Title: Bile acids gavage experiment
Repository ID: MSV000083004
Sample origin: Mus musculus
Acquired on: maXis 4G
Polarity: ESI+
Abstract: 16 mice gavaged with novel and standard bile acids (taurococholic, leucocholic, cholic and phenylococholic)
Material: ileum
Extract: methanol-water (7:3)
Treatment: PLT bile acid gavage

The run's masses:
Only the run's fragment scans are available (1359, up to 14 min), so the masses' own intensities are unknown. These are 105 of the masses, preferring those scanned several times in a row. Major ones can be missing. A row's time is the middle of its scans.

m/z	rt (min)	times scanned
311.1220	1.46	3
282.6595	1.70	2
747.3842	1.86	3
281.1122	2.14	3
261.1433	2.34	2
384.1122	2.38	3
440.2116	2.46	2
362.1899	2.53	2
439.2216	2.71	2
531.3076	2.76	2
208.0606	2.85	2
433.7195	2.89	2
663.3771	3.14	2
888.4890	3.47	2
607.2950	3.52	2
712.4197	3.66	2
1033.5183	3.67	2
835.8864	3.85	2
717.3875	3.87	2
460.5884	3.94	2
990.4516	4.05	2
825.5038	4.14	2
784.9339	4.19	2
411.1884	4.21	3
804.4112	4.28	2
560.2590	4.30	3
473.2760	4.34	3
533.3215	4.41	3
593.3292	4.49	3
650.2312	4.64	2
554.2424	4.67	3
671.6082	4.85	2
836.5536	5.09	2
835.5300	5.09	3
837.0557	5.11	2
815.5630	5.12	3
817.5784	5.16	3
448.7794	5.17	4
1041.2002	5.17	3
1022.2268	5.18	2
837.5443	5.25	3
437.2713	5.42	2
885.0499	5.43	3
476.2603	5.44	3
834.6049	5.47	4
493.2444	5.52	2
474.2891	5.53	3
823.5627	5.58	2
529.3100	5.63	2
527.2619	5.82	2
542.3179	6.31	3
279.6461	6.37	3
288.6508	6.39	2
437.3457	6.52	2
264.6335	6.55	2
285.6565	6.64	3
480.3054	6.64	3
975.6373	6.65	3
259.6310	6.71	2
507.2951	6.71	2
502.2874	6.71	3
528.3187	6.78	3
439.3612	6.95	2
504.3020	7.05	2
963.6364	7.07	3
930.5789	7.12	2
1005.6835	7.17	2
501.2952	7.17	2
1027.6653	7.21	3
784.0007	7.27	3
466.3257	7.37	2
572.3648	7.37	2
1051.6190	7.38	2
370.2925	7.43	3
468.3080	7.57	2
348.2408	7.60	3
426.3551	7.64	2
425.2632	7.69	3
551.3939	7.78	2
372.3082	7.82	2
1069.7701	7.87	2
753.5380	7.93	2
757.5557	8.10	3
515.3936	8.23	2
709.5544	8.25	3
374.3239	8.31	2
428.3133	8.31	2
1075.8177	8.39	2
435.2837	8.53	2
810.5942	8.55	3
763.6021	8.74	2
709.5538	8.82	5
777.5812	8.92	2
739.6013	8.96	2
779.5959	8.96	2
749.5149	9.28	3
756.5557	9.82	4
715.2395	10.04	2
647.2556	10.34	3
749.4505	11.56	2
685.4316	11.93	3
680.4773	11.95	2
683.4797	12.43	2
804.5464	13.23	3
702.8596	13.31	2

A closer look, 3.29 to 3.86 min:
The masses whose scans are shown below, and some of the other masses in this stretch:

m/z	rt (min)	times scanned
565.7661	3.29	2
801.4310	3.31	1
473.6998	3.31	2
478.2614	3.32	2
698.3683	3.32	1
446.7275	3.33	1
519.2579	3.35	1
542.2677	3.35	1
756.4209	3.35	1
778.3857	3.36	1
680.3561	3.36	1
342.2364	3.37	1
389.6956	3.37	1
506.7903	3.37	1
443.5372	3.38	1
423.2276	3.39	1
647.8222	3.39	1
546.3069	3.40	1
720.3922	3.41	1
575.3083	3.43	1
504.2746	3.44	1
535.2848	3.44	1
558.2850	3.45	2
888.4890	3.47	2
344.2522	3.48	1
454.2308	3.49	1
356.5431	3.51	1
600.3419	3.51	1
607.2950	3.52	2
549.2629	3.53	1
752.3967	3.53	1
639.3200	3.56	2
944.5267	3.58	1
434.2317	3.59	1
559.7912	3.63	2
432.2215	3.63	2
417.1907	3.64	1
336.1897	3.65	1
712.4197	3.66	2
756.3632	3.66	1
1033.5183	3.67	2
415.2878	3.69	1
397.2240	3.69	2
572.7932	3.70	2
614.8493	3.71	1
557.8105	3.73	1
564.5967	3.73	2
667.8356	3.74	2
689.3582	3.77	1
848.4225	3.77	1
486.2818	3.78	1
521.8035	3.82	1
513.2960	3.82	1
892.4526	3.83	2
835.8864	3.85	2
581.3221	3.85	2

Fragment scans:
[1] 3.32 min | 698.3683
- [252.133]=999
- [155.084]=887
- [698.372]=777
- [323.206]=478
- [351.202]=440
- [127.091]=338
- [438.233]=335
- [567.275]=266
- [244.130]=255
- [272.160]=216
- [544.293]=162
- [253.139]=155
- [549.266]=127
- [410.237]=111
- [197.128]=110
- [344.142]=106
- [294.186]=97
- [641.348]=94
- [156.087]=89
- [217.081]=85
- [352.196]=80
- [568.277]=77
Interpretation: Likely formula C31H51N7O11 ([M+H]+, ion C31H52N7O11+). (p = 0.73).
Annotated peaks: 197.128: C8H15N5O+•; 244.130: C10H18N3O4+; 272.160: C10H20N6O3+•; 294.186: C20H24NO+; 323.206: C11H27N6O5+; 344.142: C9H22N5O9+; 352.196: C11H26N7O6+; 410.237: C14H32N7O7+; 438.233: C15H32N7O8+; 549.266: C22H39N5O11+•; 698.372: C31H52N7O11+ precursor

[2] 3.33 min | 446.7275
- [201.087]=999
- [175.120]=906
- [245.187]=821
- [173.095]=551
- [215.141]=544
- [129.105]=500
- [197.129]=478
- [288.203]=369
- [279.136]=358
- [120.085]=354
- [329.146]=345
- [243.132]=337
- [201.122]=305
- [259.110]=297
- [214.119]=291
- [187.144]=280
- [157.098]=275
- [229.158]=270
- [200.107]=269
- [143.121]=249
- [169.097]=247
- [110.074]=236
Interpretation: No annotation.

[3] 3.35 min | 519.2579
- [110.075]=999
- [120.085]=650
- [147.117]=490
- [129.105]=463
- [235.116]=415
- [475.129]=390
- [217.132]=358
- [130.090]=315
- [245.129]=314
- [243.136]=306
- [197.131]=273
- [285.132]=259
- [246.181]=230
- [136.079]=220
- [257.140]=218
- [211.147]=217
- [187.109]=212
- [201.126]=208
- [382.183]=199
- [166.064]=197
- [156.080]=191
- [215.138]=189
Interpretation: Small ions: 147.117 C11H15+.

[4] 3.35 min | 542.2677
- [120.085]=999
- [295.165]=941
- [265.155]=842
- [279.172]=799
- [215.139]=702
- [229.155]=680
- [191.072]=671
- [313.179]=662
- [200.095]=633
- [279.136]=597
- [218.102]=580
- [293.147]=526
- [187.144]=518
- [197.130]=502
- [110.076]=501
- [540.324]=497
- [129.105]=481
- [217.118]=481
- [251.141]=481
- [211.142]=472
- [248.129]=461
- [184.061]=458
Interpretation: Likely formula C25H39N3O10 ([M+H]+, ion C25H40N3O10+). This scan alone may not settle the call. (p = 0.88).
Ranked candidates for C25H39N3O10 [M+H]+: 0.15 CC(C)CC(NC(=O)C(NCC(=O)C(O)C(O)C(O)CO)C(C)O)C(=O)NC(Cc1ccccc1)C(=O)O (in silico); 0.85 not listed
Annotated peaks: 184.061: C8H10NO4+; 187.144: C9H19N2O2+; 200.095: C12H12N2O+•; 217.118: C9H17N2O4+; 229.155: C11H21N2O3+; 248.129: C14H18NO3+; 265.155: C14H21N2O3+; 279.136: C14H19N2O4+; 279.172: C15H23N2O3+; 295.165: C15H23N2O4+; 313.179: C18H23N3O2+•

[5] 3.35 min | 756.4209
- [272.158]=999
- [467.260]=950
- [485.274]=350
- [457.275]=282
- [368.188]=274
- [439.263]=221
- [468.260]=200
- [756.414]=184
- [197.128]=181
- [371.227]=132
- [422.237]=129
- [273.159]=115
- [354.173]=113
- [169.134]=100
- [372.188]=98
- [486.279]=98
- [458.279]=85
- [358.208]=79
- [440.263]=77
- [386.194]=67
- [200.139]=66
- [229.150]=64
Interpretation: Small ions: 169.134 C9H17N2O+.

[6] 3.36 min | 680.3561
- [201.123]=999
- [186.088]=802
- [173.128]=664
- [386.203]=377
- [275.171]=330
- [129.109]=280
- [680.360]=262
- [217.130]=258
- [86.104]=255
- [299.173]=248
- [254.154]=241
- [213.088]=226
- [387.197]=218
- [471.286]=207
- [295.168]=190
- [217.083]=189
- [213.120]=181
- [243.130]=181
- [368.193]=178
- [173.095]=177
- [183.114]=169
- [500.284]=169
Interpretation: Ion formula probably C31H50N7O10+. This ion alone may not settle the call. (p = 0.74).
Annotated peaks: 173.095: C10H11N3+•; 183.114: C9H15N2O2+; 186.088: C7H12N3O3+; 201.123: C9H17N2O3+; 213.088: C9H13N2O4+; 213.120: C5H17N4O5+; 217.130: C8H17N4O3+; 299.173: C13H23N4O4+; 471.286: C27H39N2O5+; 500.284: C21H38N7O7+; 680.360: C31H50N7O10+ precursor

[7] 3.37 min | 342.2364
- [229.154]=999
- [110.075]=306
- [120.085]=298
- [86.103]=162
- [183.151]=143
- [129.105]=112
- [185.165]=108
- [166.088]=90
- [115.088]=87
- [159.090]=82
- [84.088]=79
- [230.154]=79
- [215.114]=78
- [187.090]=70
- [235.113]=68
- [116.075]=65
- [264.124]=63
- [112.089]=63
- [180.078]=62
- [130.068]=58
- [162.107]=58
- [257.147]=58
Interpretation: The ion is C17H32N3O4+. This scan alone may not settle the call.

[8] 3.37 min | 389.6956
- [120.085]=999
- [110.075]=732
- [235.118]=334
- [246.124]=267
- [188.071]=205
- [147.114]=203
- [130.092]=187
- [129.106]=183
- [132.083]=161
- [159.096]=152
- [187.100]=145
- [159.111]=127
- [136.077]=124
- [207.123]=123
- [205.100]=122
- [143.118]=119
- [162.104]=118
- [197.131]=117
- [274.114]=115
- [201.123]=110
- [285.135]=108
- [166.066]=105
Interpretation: Unassigned.

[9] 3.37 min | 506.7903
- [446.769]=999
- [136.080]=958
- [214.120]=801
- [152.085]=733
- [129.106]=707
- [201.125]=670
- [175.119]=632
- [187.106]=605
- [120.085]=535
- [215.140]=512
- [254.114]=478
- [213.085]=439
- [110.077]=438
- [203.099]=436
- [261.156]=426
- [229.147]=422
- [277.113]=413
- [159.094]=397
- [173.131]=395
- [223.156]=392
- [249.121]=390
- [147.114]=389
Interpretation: Small ions: 147.114 C6H15N2O2+.

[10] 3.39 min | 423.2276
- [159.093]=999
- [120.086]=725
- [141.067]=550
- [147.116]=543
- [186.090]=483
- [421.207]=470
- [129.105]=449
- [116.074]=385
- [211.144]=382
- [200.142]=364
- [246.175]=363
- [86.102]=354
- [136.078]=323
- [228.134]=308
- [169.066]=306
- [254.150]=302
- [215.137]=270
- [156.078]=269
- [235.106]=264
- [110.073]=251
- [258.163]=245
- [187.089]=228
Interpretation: Small ions: 141.067 C6H9N2O2+.

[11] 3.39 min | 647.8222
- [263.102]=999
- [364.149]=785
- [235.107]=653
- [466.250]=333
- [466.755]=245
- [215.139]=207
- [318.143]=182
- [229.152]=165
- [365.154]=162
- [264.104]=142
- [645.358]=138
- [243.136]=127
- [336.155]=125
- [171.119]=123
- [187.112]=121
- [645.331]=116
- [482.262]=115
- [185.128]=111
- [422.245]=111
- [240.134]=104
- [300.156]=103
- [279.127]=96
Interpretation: Not annotated.

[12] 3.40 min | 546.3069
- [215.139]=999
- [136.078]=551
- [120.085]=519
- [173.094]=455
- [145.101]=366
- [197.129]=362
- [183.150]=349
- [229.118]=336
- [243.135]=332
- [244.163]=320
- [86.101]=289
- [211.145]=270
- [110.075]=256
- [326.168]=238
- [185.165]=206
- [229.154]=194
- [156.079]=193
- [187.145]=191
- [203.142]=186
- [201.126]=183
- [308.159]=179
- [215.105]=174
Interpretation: Likely formula C24H43N5O9 ([M+H]+, ion C24H44N5O9+). This scan alone may not settle the call. (p = 0.80).
Annotated peaks: 145.101: C11H13+; 183.150: C10H19N2O+; 185.165: C10H21N2O+; 187.145: C9H19N2O2+; 197.129: C10H17N2O2+; 203.142: C12H17N3+•; 211.145: C11H19N2O2+; 215.105: C12H13N3O+•; 229.118: C10H17N2O4+; 243.135: C11H19N2O4+; 326.168: C10H24N5O7+

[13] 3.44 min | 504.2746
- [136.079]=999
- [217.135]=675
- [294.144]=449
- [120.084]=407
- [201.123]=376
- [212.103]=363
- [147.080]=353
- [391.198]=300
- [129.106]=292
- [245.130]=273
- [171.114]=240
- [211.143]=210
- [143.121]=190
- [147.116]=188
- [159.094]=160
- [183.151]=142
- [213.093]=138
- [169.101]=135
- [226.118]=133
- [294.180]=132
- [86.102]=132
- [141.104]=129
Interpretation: Small ions: 171.114 C8H15N2O2+, 169.101 C13H13+.

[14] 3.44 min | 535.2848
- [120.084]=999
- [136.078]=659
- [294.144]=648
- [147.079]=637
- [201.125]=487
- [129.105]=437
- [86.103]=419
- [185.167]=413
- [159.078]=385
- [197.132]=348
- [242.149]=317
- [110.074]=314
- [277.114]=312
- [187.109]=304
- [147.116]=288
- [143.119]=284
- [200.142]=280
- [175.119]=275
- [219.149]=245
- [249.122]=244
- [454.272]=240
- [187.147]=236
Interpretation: Likely formula C25H38N6O7 ([M+H]+, ion C25H39N6O7+). This scan alone may not settle the call. (p = 0.70).
Annotated peaks: 143.119: C7H15N2O+; 147.079: C8H9N3+•; 159.078: C6H11N2O3+; 175.119: C6H15N4O2+; 187.109: C8H15N2O3+; 242.149: C9H18N6O2+•; 277.114: C9H17N4O6+; 454.272: C24H34N6O3+•

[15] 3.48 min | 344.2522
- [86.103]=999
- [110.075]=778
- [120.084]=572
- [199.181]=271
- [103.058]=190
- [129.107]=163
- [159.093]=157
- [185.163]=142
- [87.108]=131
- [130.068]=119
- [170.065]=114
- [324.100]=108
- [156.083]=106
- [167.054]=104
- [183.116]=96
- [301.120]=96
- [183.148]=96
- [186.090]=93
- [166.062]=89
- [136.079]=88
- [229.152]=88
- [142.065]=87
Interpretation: Ion formula probably C17H34N3O4+. This scan alone may not settle the call. Much of the strong signal is not assigned to this ion.

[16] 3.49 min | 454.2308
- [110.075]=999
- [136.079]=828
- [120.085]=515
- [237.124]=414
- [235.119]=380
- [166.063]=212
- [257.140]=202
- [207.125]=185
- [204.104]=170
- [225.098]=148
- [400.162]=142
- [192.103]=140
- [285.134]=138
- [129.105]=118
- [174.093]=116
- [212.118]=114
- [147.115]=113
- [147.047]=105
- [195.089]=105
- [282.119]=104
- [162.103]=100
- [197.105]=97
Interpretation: Ion formula probably C25H32N3O5+. Much of the strong signal is not assigned to this ion.

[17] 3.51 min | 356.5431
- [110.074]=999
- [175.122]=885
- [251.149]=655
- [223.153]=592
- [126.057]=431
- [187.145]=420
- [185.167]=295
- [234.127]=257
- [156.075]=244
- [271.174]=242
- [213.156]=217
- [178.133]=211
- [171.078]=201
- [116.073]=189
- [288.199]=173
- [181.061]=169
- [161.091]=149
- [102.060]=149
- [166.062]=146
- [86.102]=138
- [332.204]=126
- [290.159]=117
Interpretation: Not annotated.

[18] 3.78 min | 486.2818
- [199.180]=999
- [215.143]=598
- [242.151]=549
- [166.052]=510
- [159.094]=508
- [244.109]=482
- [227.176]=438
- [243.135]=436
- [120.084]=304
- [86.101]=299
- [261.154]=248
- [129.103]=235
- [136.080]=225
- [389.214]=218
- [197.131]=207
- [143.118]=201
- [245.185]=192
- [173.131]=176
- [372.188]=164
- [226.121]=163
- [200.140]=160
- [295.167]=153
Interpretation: Small ions: 129.103 C6H13N2O+.

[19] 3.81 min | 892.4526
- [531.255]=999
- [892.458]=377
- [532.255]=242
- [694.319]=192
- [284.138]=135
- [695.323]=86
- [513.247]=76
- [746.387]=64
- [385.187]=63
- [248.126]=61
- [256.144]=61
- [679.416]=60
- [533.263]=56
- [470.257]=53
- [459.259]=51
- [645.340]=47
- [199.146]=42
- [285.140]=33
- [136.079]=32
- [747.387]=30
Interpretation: Likely CC(C)C(N)C(=O)NC(C(=O)NC(Cc1ccc(O)cc1)C(=O)N1CCCC1C(=O)NC(Cc1c[nH]c2ccccc12)C(=O)NC(C(=O)NC(CCC(N)=O)C(=O)O)C(C)O)C(C)C or a close isomer (C44H61N9O11, [M+H]+). (p = 0.76). Class: Polypeptides.
Annotated peaks: 199.146: C10H19N2O2+; 284.138: C12H14N9+; 385.187: C19H29O8+; 746.387: C34H52N9O10+; 892.458: C44H62N9O11+ precursor

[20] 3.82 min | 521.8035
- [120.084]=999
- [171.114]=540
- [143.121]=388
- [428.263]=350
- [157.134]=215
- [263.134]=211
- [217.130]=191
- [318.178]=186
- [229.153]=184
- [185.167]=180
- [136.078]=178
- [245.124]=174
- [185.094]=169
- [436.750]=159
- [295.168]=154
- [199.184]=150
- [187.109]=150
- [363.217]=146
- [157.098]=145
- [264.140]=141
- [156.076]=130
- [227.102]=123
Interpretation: Small ions: 171.114 C8H15N2O2+, 157.134 C8H17N2O+.

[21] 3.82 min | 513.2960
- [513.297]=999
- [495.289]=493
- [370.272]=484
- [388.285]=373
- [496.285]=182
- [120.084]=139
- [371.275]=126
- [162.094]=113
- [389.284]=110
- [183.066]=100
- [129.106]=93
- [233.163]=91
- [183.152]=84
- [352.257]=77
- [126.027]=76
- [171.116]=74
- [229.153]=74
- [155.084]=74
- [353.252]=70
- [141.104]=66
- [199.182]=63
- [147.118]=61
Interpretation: Mass differences fit H2O to 495.289. Small ions: 147.118 C11H15+.

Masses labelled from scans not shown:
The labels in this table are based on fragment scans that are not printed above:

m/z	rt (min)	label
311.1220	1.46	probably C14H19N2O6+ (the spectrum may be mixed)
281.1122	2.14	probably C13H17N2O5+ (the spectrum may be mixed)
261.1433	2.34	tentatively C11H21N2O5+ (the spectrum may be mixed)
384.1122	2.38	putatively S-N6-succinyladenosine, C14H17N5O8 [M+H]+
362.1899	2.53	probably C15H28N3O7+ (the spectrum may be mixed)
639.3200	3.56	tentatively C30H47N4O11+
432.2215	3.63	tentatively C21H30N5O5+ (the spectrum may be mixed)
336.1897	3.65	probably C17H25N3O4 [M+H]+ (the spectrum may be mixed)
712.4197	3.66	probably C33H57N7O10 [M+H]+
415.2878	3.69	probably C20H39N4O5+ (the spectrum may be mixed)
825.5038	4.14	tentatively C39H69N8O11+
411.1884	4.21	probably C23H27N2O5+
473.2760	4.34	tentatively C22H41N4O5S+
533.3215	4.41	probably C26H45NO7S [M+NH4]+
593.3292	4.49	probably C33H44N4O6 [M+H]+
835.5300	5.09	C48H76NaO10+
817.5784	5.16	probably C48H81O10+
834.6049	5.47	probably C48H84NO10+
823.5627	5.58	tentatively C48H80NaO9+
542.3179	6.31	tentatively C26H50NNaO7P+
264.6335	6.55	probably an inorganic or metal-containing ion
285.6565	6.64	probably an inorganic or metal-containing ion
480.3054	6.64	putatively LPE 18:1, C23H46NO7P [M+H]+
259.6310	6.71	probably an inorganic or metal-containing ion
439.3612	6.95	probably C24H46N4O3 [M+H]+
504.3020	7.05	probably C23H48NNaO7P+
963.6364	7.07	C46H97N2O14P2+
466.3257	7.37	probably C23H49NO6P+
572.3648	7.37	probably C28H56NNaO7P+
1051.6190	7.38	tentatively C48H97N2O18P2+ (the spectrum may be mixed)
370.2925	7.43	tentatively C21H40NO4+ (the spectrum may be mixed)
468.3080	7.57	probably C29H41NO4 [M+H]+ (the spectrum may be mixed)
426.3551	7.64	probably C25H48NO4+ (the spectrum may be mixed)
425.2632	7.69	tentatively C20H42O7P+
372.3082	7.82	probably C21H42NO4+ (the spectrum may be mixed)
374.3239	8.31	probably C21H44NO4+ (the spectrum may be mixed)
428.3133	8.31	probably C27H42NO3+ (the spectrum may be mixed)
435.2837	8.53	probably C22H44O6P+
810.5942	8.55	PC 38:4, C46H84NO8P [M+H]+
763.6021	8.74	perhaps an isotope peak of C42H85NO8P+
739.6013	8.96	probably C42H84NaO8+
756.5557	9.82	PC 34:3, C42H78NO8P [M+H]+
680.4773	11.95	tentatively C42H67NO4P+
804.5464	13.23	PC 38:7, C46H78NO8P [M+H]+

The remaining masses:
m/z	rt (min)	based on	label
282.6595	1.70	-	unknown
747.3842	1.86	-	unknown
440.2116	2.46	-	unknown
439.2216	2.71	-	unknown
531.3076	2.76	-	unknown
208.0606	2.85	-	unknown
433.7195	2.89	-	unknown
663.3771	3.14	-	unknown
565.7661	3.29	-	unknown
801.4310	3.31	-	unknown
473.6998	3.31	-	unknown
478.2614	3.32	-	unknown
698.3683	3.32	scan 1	probably C31H51N7O11 [M+H]+
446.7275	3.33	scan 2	unknown
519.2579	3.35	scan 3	unknown
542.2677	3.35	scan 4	probably C25H39N3O10 [M+H]+
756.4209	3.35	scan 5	unknown
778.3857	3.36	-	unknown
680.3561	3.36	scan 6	tentatively C31H50N7O10+
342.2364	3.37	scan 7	probably C17H32N3O4+
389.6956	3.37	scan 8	unknown
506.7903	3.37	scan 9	unknown
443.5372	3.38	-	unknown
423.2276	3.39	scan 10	unknown
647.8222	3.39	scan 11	unknown
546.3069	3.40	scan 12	probably C24H43N5O9 [M+H]+
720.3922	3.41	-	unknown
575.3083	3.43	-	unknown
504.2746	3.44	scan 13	unknown
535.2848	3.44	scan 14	probably C25H38N6O7 [M+H]+
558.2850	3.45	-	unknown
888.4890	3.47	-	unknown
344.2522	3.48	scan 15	tentatively C17H34N3O4+ (the spectrum may be mixed)
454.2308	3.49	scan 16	tentatively C25H32N3O5+ (the spectrum may be mixed)
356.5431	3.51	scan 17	unknown
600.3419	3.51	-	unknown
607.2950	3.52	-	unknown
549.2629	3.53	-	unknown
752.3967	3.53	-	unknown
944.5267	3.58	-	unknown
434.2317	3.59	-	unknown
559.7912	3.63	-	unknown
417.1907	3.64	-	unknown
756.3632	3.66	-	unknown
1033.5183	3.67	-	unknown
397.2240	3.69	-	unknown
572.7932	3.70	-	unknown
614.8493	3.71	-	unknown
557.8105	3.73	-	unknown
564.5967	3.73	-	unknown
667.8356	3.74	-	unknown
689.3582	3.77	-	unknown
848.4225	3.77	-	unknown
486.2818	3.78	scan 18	unknown
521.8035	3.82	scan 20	unknown
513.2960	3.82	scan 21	unknown
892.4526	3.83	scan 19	likely CC(C)C(N)C(=O)NC(C(=O)NC(Cc1ccc(O)cc1)C(=O)N1CCCC1C(=O)NC(Cc1c[nH]c2ccccc12)C(=O)NC(C(=O)NC(CCC(N)=O)C(=O)O)C(C)O)C(C)C or an isomer, C44H61N9O11 [M+H]+
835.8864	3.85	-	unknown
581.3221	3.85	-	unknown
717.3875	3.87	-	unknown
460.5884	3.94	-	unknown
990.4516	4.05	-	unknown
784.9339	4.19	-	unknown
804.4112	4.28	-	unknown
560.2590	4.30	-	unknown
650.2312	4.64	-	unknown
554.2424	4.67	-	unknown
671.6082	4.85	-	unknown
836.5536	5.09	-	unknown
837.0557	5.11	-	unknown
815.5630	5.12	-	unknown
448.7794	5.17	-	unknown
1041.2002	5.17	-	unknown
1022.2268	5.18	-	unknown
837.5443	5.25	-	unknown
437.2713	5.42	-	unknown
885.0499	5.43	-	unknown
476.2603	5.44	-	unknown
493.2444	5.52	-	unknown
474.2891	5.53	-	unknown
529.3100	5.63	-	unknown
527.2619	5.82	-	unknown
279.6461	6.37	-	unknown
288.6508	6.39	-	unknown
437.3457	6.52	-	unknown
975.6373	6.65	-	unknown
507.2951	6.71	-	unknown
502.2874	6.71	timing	probably [M+Na]+ of the molecule that gives 480.3054 (putatively LPE 18:1)
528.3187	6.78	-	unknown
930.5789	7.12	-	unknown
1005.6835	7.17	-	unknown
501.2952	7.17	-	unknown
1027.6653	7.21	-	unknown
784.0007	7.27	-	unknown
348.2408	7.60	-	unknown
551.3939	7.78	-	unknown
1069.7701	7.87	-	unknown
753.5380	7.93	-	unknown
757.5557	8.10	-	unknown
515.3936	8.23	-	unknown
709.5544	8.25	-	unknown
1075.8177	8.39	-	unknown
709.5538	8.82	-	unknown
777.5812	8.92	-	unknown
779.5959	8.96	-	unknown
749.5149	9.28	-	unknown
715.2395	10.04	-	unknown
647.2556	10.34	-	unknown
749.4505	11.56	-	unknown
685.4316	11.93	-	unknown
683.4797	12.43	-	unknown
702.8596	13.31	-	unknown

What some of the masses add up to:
- At 6.64 min, 2 masses probably come from one molecule, putatively LPE 18:1 (C23H46NO7P): 480.3054 [M+H]+ and 502.2874 [M+Na]+.